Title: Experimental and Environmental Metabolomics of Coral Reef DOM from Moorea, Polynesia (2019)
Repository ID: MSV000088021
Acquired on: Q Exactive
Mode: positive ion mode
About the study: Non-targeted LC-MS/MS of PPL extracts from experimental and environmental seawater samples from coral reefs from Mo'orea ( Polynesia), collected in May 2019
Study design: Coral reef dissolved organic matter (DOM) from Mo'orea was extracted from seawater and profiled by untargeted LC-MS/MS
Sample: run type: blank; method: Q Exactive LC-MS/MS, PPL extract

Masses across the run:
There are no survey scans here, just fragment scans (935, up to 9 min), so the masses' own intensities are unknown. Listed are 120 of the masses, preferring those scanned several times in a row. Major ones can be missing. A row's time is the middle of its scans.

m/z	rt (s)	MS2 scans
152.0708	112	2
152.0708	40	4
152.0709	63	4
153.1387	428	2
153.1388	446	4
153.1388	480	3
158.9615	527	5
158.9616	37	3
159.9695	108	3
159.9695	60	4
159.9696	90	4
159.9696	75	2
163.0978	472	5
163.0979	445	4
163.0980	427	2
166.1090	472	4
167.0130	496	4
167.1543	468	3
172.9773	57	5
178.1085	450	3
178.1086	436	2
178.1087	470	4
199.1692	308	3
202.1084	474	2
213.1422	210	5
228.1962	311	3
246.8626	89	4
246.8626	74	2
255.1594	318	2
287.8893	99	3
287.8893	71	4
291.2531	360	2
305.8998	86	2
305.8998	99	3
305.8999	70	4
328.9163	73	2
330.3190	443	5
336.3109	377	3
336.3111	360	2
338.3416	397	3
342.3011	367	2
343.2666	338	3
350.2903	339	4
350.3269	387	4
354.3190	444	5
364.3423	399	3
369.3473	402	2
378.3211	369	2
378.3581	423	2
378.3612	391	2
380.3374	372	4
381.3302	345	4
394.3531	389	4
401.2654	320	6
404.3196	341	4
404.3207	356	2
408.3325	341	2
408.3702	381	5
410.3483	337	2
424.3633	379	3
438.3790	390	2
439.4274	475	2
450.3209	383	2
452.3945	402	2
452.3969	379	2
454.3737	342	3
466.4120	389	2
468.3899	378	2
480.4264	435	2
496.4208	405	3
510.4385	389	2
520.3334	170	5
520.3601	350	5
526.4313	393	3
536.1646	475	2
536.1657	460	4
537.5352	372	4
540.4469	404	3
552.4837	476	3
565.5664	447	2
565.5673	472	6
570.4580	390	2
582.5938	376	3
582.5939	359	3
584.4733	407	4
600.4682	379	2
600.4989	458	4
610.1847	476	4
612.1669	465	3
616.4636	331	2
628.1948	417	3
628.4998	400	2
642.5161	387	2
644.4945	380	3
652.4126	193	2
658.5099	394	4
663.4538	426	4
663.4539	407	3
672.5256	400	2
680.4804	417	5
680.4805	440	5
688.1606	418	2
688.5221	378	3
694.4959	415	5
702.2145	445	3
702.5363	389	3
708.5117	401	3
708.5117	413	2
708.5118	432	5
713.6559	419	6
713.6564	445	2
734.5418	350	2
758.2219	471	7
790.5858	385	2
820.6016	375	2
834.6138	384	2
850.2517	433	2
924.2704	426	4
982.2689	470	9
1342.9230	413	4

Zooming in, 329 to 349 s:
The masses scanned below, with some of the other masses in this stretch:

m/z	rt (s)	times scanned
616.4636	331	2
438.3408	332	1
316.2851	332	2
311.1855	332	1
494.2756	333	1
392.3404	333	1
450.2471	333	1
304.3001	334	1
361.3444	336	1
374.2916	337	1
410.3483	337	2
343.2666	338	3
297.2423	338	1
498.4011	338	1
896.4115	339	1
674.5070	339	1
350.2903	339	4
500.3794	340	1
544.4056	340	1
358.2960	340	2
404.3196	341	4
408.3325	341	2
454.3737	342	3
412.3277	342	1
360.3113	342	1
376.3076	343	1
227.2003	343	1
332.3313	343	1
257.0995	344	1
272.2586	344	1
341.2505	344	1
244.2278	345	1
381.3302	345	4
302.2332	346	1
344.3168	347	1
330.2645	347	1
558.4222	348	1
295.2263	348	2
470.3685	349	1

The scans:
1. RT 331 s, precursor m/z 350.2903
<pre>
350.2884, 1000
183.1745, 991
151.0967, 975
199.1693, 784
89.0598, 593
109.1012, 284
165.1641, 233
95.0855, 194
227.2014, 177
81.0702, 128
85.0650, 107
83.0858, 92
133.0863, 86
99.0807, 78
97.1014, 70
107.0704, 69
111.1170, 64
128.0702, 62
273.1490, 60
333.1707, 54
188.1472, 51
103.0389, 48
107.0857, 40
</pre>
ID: Ion C18H40NO5+, likely [M+NH4]+ of C18H36O5; structure open.
Peak assignments:
350.2884 C18H40NO5+ precursor
183.1745 C12H23O+
165.1641 C12H21+
151.0967 C6H15O4+
111.1170 C8H15+
109.1012 C8H13+
107.0857 C8H11+
107.0704 C4H11O3+
103.0389 C4H7O3+
99.0807 C6H11O+
97.1014 C7H13+
95.0855 C7H11+
85.0650 C5H9O+
83.0858 C6H11+
81.0702 C6H9+

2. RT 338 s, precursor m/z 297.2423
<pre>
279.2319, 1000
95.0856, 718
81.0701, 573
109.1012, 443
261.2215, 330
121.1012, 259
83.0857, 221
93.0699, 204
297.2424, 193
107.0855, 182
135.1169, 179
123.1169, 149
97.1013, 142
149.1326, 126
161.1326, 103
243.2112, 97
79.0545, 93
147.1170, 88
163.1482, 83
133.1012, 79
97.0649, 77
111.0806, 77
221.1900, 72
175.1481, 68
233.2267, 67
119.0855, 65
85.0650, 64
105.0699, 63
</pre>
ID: The ion is C18H33O3+.
Peak assignments:
297.2424 C18H33O3+ precursor
279.2319 C18H31O2+ (loss of H2O)
261.2215 C18H29O+ (loss of 2 H2O)
243.2112 C18H27+ (loss of 3 H2O)
233.2267 C17H29+ (loss of CH2O2 + H2O)
221.1900 C15H25O+ (loss of C3H8O2)
163.1482 C12H19+
161.1326 C12H17+
149.1326 C11H17+
147.1170 C11H15+
135.1169 C10H15+
123.1169 C9H15+
121.1012 C9H13+
119.0855 C9H11+
111.0806 C7H11O+
109.1012 C8H13+
107.0855 C8H11+
105.0699 C8H9+
97.1013 C7H13+
97.0649 C6H9O+
95.0856 C7H11+
93.0699 C7H9+
85.0650 C5H9O+
83.0857 C6H11+
81.0701 C6H9+
79.0545 C6H7+

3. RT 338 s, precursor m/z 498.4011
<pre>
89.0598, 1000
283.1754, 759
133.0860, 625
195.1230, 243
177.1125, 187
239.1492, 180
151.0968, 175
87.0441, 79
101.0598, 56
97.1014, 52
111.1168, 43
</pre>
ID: Best ion formula, uncertain: C25H56NO8+.
Peak assignments:
283.1754 C12H27O7+
239.1492 C10H23O6+
195.1230 C8H19O5+
177.1125 C8H17O4+
151.0968 C6H15O4+
111.1168 C8H15+
101.0598 C5H9O2+
97.1014 C7H13+
89.0598 C4H9O2+
87.0441 C4H7O2+
Candidates for C25H52O8 [M+NH4]+, with the chance of each:
OCCCCCCCCCCCCCOCCOCCOCCOCCOCCOCCO (in silico) 9%
CCCCCCCCCCCC(O)COCCOCCOCCOCCOCCOCCO (in silico) 3%
not listed 88%

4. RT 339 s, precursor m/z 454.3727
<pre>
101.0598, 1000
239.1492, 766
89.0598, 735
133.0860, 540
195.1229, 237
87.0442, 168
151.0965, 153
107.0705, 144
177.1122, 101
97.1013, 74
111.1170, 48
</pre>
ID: [M+NH4]+ of C23H48O7; a weak lead is CCCCCCCCCCCOCCOCCOCCOCCOCCOCCO or something close to it.
Peak assignments:
239.1492 C10H23O6+
195.1229 C8H19O5+
177.1122 C8H17O4+
151.0965 C6H15O4+
111.1170 C8H15+
107.0705 C4H11O3+
101.0598 C5H9O2+
97.1013 C7H13+
89.0598 C4H9O2+
87.0442 C4H7O2+

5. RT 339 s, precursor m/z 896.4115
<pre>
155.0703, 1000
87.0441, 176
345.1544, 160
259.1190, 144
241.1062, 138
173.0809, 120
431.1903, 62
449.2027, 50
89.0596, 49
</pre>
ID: Likely CC(O)CC(=O)OC(C)CC(=O)OC(C)CC(=O)OC(C)CC(=O)OC(C)CC(=O)OC(C)CC(=O)OC(C)CC(=O)OC(C)CC(=O)OC(C)CC(=O)OC(C)CC(=O)O (C40H62O21, [M+NH4]+).
Peak assignments:
449.2027 C20H33O11+
431.1903 C20H31O10+
345.1544 C16H25O8+
259.1190 C12H19O6+
241.1062 C12H17O5+
173.0809 C8H13O4+
155.0703 C8H11O3+
89.0596 C4H9O2+
87.0441 C4H7O2+
Candidates for C40H62O21 [M+NH4]+, with the chance of each:
CC(O)CC(=O)OC(C)CC(=O)OC(C)CC(=O)OC(C)CC(=O)OC(C)CC(=O)OC(C)CC(=O)OC(C)CC(=O)OC(C)CC(=O)OC(C)CC(=O)OC(C)CC(=O)O 70%
not listed 30%

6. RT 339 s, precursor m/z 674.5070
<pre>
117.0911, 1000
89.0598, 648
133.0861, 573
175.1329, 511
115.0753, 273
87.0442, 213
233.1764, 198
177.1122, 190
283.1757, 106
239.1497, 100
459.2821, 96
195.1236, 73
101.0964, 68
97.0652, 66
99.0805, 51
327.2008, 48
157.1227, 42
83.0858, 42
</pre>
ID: [M+NH4]+ of C33H68O12; a weak lead is PPG (11), CC(O)COC(C)COC(C)COC(C)COC(C)COC(C)COC(C)COC(C)COC(C)COC(C)COC(C)CO or something close to it. Likely class: Organooxygen compounds. This scan alone may not settle the call.
Peak assignments:
459.2821 C20H43O11+
327.2008 C14H31O8+
283.1757 C12H27O7+
239.1497 C10H23O6+
195.1236 C8H19O5+
177.1122 C8H17O4+
175.1329 C9H19O3+
157.1227 C9H17O2+
117.0911 C6H13O2+
115.0753 C6H11O2+
101.0964 C6H13O+
99.0805 C6H11O+
97.0652 C6H9O+
89.0598 C4H9O2+
87.0442 C4H7O2+
83.0858 C6H11+
Candidates for C33H68O12 [M+NH4]+, with the chance of each:
PPG (11), CC(O)COC(C)COC(C)COC(C)COC(C)COC(C)COC(C)COC(C)COC(C)COC(C)COC(C)CO 43%
not listed 57%

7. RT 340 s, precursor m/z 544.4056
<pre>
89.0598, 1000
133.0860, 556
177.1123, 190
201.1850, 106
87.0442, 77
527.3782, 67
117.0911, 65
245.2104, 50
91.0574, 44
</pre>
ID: [M+NH4]+ of C26H54O10; best candidate, uncertain: CCCCCCCCOCCOCCOCCOCCOCCOCCOCCOCCOCCO.
Peak assignments:
527.3782 C26H55O10+ (loss of NH3)
245.2104 C14H29O3+
201.1850 C12H25O2+
177.1123 C8H17O4+
117.0911 C6H13O2+
89.0598 C4H9O2+
87.0442 C4H7O2+
Candidates for C26H54O10 [M+NH4]+, with the chance of each:
CCCCCCCCOCCOCCOCCOCCOCCOCCOCCOCCOCCO 64%
CCCCC(CC)COCCOCCOCCOCCOCCOCCOCCOCCOCCO 4%
not listed 32%

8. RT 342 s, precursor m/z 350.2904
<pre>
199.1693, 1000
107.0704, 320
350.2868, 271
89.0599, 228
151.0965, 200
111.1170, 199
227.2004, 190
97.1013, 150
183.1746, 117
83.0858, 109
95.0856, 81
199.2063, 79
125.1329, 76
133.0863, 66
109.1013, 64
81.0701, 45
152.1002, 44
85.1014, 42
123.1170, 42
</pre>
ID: Ion C18H40NO5+, likely [M+NH4]+ of C18H36O5; structure open.
Peak assignments:
350.2868 C18H40NO5+ precursor
199.2063 C13H27O+
183.1746 C12H23O+
151.0965 C6H15O4+
125.1329 C9H17+
123.1170 C9H15+
111.1170 C8H15+
109.1013 C8H13+
107.0704 C4H11O3+
97.1013 C7H13+
95.0856 C7H11+
85.1014 C6H13+
83.0858 C6H11+
81.0701 C6H9+
Candidates for C18H36O5 [M+NH4]+, with the chance of each:
2-[2-(2-hydroxyethoxy)ethoxy]ethyl dodecanoate, CCCCCCCCCCCC(=O)OCCOCCOCCO 18%
2-[2-(2-ethoxyethoxy)ethoxy]ethyl decanoate, CCCCCCCCCC(=O)OCCOCCOCCOCC 3%
not listed 79%

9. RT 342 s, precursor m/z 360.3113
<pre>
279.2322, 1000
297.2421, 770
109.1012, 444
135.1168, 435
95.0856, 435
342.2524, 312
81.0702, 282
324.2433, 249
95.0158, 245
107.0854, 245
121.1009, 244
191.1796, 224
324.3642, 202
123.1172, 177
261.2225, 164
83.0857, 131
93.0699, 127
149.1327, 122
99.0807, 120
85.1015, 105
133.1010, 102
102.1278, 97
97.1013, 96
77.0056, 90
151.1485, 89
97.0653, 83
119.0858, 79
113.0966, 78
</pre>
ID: Best ion formula, uncertain: C20H42NO4+.
Peak assignments:
297.2421 C18H33O3+
279.2322 C18H31O2+
261.2225 C18H29O+
191.1796 C14H23+
151.1485 C11H19+
149.1327 C11H17+
135.1168 C10H15+
123.1172 C9H15+
121.1009 C9H13+
119.0858 C9H11+
113.0966 C7H13O+
109.1012 C8H13+
107.0854 C8H11+
102.1278 C6H16N+
99.0807 C6H11O+
97.1013 C7H13+
97.0653 C6H9O+
95.0856 C7H11+
93.0699 C7H9+
85.1015 C6H13+
83.0857 C6H11+
81.0702 C6H9+

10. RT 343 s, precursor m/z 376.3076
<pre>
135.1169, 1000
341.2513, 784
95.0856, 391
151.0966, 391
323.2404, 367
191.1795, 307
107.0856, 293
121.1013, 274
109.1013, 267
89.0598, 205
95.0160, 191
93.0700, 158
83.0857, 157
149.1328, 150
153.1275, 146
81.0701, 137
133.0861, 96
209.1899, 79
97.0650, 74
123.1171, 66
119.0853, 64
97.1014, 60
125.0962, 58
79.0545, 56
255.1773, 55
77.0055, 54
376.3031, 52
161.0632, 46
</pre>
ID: Ion C20H42NO5+, likely [M+NH4]+ of C20H38O5; structure open.
Peak assignments:
376.3031 C20H42NO5+ precursor
191.1795 C14H23+
153.1275 C10H17O+
151.0966 C6H15O4+
149.1328 C11H17+
135.1169 C10H15+
125.0962 C8H13O+
123.1171 C9H15+
121.1013 C9H13+
119.0853 C9H11+
109.1013 C8H13+
107.0856 C8H11+
97.1014 C7H13+
97.0650 C6H9O+
95.0856 C7H11+
93.0700 C7H9+
83.0857 C6H11+
81.0701 C6H9+
79.0545 C6H7+

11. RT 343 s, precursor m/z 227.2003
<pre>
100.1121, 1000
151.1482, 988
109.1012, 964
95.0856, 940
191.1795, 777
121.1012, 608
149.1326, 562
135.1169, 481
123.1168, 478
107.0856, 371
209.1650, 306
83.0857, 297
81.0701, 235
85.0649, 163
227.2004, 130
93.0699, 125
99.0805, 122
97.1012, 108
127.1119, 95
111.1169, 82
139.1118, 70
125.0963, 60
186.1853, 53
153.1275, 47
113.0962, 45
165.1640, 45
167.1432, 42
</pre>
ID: Ion C14H27O2+, likely [M+H]+ of C14H26O2; structure open.
Peak assignments:
227.2004 C14H27O2+ precursor
191.1795 C14H23+ (loss of 2 H2O)
167.1432 C11H19O+ (loss of C3H8O)
165.1640 C12H21+ (loss of C2H6O2)
153.1275 C10H17O+ (loss of C4H10O)
151.1482 C11H19+ (loss of C3H8O2)
149.1326 C11H17+
139.1118 C9H15O+ (loss of C5H12O)
127.1119 C8H15O+
125.0963 C8H13O+
123.1168 C9H15+
121.1012 C9H13+
113.0962 C7H13O+
111.1169 C8H15+
109.1012 C8H13+
107.0856 C8H11+
99.0805 C6H11O+
97.1012 C7H13+
95.0856 C7H11+
93.0699 C7H9+
85.0649 C5H9O+
83.0857 C6H11+
81.0701 C6H9+

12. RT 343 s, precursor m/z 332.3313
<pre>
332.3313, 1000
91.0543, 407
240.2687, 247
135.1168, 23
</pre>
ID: The ion is C23H42N+.
Peak assignments:
332.3313 C23H42N+ precursor
240.2687 C16H34N+ (loss of C7H8)
135.1168 C10H15+
91.0543 C7H7+

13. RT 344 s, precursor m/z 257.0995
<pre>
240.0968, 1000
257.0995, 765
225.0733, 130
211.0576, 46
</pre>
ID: Ion C16H17OS+, likely [M+H]+ of C16H16OS; structure open.
Peak assignments:
257.0995 C16H17OS+ precursor
240.0968 C16H16S+•
225.0733 C15H13S+ (loss of CH4O)
211.0576 C14H11S+ (loss of C2H6O)
Candidates for C16H16OS [M+H]+, with the chance of each:
3-ethyl-8-methyl-6H-benzo[c]thiochromene 5-oxide, CCc1ccc2c(c1)S(=O)Cc1cc(C)ccc1-2 4%
2,9,9-trimethylthioxanthene 10-oxide, Cc1ccc2c(c1)C(C)(C)c1ccccc1S2=O 3%
CCc1ccc2c(c1)S(=O)c1cc(CC)ccc1-2 (in silico) 3%
not listed 90%

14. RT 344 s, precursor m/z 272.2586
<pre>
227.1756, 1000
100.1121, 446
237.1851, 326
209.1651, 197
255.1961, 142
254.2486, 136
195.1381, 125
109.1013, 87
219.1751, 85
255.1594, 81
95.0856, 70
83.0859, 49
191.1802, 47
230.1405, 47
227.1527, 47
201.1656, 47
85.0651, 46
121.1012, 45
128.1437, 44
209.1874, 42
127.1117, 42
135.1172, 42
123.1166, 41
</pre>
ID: The ion is C16H34NO2+. Much of the strong signal is not assigned to this ion.

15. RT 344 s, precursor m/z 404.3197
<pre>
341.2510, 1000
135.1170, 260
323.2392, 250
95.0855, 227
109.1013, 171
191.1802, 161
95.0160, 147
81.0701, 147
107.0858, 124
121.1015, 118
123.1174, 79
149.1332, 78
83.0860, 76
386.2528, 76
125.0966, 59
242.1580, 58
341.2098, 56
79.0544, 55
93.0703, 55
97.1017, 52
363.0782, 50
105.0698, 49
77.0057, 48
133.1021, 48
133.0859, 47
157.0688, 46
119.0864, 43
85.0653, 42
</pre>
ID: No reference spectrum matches. Tentative formulas, best first: C22H46NO3S+ 0.69. The first would be C22H45NO3S as [M+H]+. Assuming C22H46NO3S+: assigned ions: 341.2510 C20H37O2S+, 323.2392 C20H35OS+, 191.1802 C14H23+, 157.0688 C8H13OS+, 149.1332 C11H17+, 135.1170 C10H15+, 125.0966 C8H13O+, 123.1174 C9H15+, 121.1015 C9H13+, 119.0864 C9H11+, 109.1013 C8H13+, 107.0858 C8H11+, 105.0698 C8H9+, 97.1017 C7H13+, 95.0855 C7H11+, 95.0160 C2H7O2S+, 93.0703 C7H9+, 85.0653 C5H9O+, 83.0860 C6H11+, 81.0701 C6H9+, 79.0544 C6H7+, 77.0057 C2H5OS+.

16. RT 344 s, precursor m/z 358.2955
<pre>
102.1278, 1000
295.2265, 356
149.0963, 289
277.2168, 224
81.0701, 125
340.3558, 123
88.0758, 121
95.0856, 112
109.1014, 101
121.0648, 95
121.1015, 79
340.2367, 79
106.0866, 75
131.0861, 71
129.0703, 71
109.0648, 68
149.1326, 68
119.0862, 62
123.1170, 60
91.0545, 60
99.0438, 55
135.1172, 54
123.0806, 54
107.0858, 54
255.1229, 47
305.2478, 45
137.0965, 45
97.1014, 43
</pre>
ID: Best ion formula, uncertain: C20H40NO4+.
Peak assignments:
305.2478 C20H33O2+ (loss of 2 H2O + NH3)
295.2265 C18H31O3+
277.2168 C18H29O2+
149.1326 C11H17+
149.0963 C10H13O+
137.0965 C9H13O+
135.1172 C10H15+
131.0861 C10H11+
129.0703 C10H9+
123.1170 C9H15+
123.0806 C8H11O+
121.1015 C9H13+
121.0648 C8H9O+
119.0862 C9H11+
109.1014 C8H13+
109.0648 C7H9O+
107.0858 C8H11+
106.0866 C4H12NO2+
102.1278 C6H16N+
99.0438 C5H7O2+
97.1014 C7H13+
95.0856 C7H11+
91.0545 C7H7+
88.0758 C4H10NO+
81.0701 C6H9+

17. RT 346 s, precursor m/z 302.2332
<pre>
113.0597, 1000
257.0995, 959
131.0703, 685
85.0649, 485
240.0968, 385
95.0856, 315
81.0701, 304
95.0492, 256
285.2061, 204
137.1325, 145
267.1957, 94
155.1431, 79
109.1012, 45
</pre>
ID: Ion C16H32NO4+, likely [M+NH4]+ of C16H28O4; structure open.
Peak assignments:
285.2061 C16H29O4+ (loss of NH3)
267.1957 C16H27O3+ (loss of H2O + NH3)
155.1431 C10H19O+
137.1325 C10H17+
131.0703 C6H11O3+
113.0597 C6H9O2+
109.1012 C8H13+
95.0856 C7H11+
95.0492 C6H7O+
85.0649 C5H9O+
81.0701 C6H9+

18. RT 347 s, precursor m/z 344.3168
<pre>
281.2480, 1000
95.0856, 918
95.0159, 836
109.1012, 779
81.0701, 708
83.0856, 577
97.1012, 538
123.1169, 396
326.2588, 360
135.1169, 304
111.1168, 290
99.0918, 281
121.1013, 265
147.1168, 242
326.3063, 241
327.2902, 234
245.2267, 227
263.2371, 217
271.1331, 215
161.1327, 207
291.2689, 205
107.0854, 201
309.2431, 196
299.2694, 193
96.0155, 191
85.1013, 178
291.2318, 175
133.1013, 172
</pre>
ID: Best ion formula, uncertain: C20H42NO3+.
Peak assignments:
327.2902 C20H39O3+ (loss of NH3)
326.3063 C20H40NO2+ (loss of H2O)
291.2689 C20H35O+ (loss of 2 H2O + NH3)
281.2480 C18H33O2+
263.2371 C18H31O+
245.2267 C18H29+
161.1327 C12H17+
147.1168 C11H15+
135.1169 C10H15+
123.1169 C9H15+
121.1013 C9H13+
111.1168 C8H15+
109.1012 C8H13+
107.0854 C8H11+
97.1012 C7H13+
95.0856 C7H11+
85.1013 C6H13+
83.0856 C6H11+
81.0701 C6H9+

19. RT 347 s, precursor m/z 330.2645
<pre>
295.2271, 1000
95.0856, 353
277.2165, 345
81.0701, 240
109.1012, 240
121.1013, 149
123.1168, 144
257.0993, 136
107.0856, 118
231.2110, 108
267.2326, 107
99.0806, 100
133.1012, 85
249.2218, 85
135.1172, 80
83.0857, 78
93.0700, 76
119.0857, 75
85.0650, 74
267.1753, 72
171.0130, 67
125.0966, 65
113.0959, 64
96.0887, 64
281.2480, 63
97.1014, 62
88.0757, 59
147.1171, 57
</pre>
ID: Ion C18H36NO4+, likely [M+NH4]+ of C18H32O4; structure open.
Peak assignments:
295.2271 C18H31O3+ (loss of H2O + NH3)
277.2165 C18H29O2+ (loss of 2 H2O + NH3)
267.2326 C17H31O2+ (loss of CH5NO2)
249.2218 C17H29O+
231.2110 C17H27+
147.1171 C11H15+
135.1172 C10H15+
125.0966 C8H13O+
123.1168 C9H15+
121.1013 C9H13+
119.0857 C9H11+
113.0959 C7H13O+
109.1012 C8H13+
107.0856 C8H11+
99.0806 C6H11O+
97.1014 C7H13+
95.0856 C7H11+
93.0700 C7H9+
85.0650 C5H9O+
83.0857 C6H11+
81.0701 C6H9+

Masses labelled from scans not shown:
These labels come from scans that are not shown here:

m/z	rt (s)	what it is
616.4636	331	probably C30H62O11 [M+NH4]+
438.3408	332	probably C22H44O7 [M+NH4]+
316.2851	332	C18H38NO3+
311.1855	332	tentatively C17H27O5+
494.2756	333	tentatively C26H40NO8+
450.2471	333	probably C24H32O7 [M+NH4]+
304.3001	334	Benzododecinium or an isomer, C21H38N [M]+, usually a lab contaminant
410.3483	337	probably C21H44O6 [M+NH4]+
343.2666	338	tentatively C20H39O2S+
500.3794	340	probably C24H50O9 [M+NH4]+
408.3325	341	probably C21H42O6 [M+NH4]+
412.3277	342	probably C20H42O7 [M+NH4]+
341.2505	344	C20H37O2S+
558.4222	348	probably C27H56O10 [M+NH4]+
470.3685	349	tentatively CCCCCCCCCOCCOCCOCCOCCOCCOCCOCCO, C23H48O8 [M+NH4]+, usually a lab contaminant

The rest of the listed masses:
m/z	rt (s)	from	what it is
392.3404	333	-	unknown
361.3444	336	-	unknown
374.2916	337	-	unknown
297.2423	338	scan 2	C18H33O3+
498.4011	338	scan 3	tentatively C25H56NO8+
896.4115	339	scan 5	likely CC(O)CC(=O)OC(C)CC(=O)OC(C)CC(=O)OC(C)CC(=O)OC(C)CC(=O)OC(C)CC(=O)OC(C)CC(=O)OC(C)CC(=O)OC(C)CC(=O)OC(C)CC(=O)O, C40H62O21 [M+NH4]+
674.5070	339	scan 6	tentatively PPG (11) or an isomer, C33H68O12 [M+NH4]+, usually a lab contaminant
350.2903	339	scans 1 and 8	probably C18H36O5 [M+NH4]+
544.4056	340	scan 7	tentatively CCCCCCCCOCCOCCOCCOCCOCCOCCOCCOCCOCCO, C26H54O10 [M+NH4]+, usually a lab contaminant
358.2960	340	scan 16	tentatively C20H40NO4+
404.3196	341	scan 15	unknown
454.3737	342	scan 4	tentatively CCCCCCCCCCCOCCOCCOCCOCCOCCOCCO or an isomer, C23H48O7 [M+NH4]+, usually a lab contaminant
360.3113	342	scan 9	tentatively C20H42NO4+
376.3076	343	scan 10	probably C20H38O5 [M+NH4]+
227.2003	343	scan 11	probably C14H26O2 [M+H]+
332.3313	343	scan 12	C23H42N+
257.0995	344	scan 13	probably C16H16OS [M+H]+
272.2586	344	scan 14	probably C16H34NO2+ (the spectrum may be mixed)
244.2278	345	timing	probably [M+NH4]+ of the molecule that gives 227.2003 (C14H26O2)
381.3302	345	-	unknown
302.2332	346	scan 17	probably C16H28O4 [M+NH4]+
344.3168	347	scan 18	tentatively C20H42NO3+
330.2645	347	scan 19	probably C18H32O4 [M+NH4]+
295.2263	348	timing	probably [M+H-H2O]+ of the molecule that gives 330.2645 (C18H32O4)

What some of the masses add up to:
- At 343 s, 2 masses probably come from one molecule, C14H26O2: 227.2003 [M+H]+ and 244.2278 [M+NH4]+.
- At 347 s, 2 masses probably come from one molecule, C18H32O4: 330.2645 [M+NH4]+ and 295.2263 [M+H-H2O]+.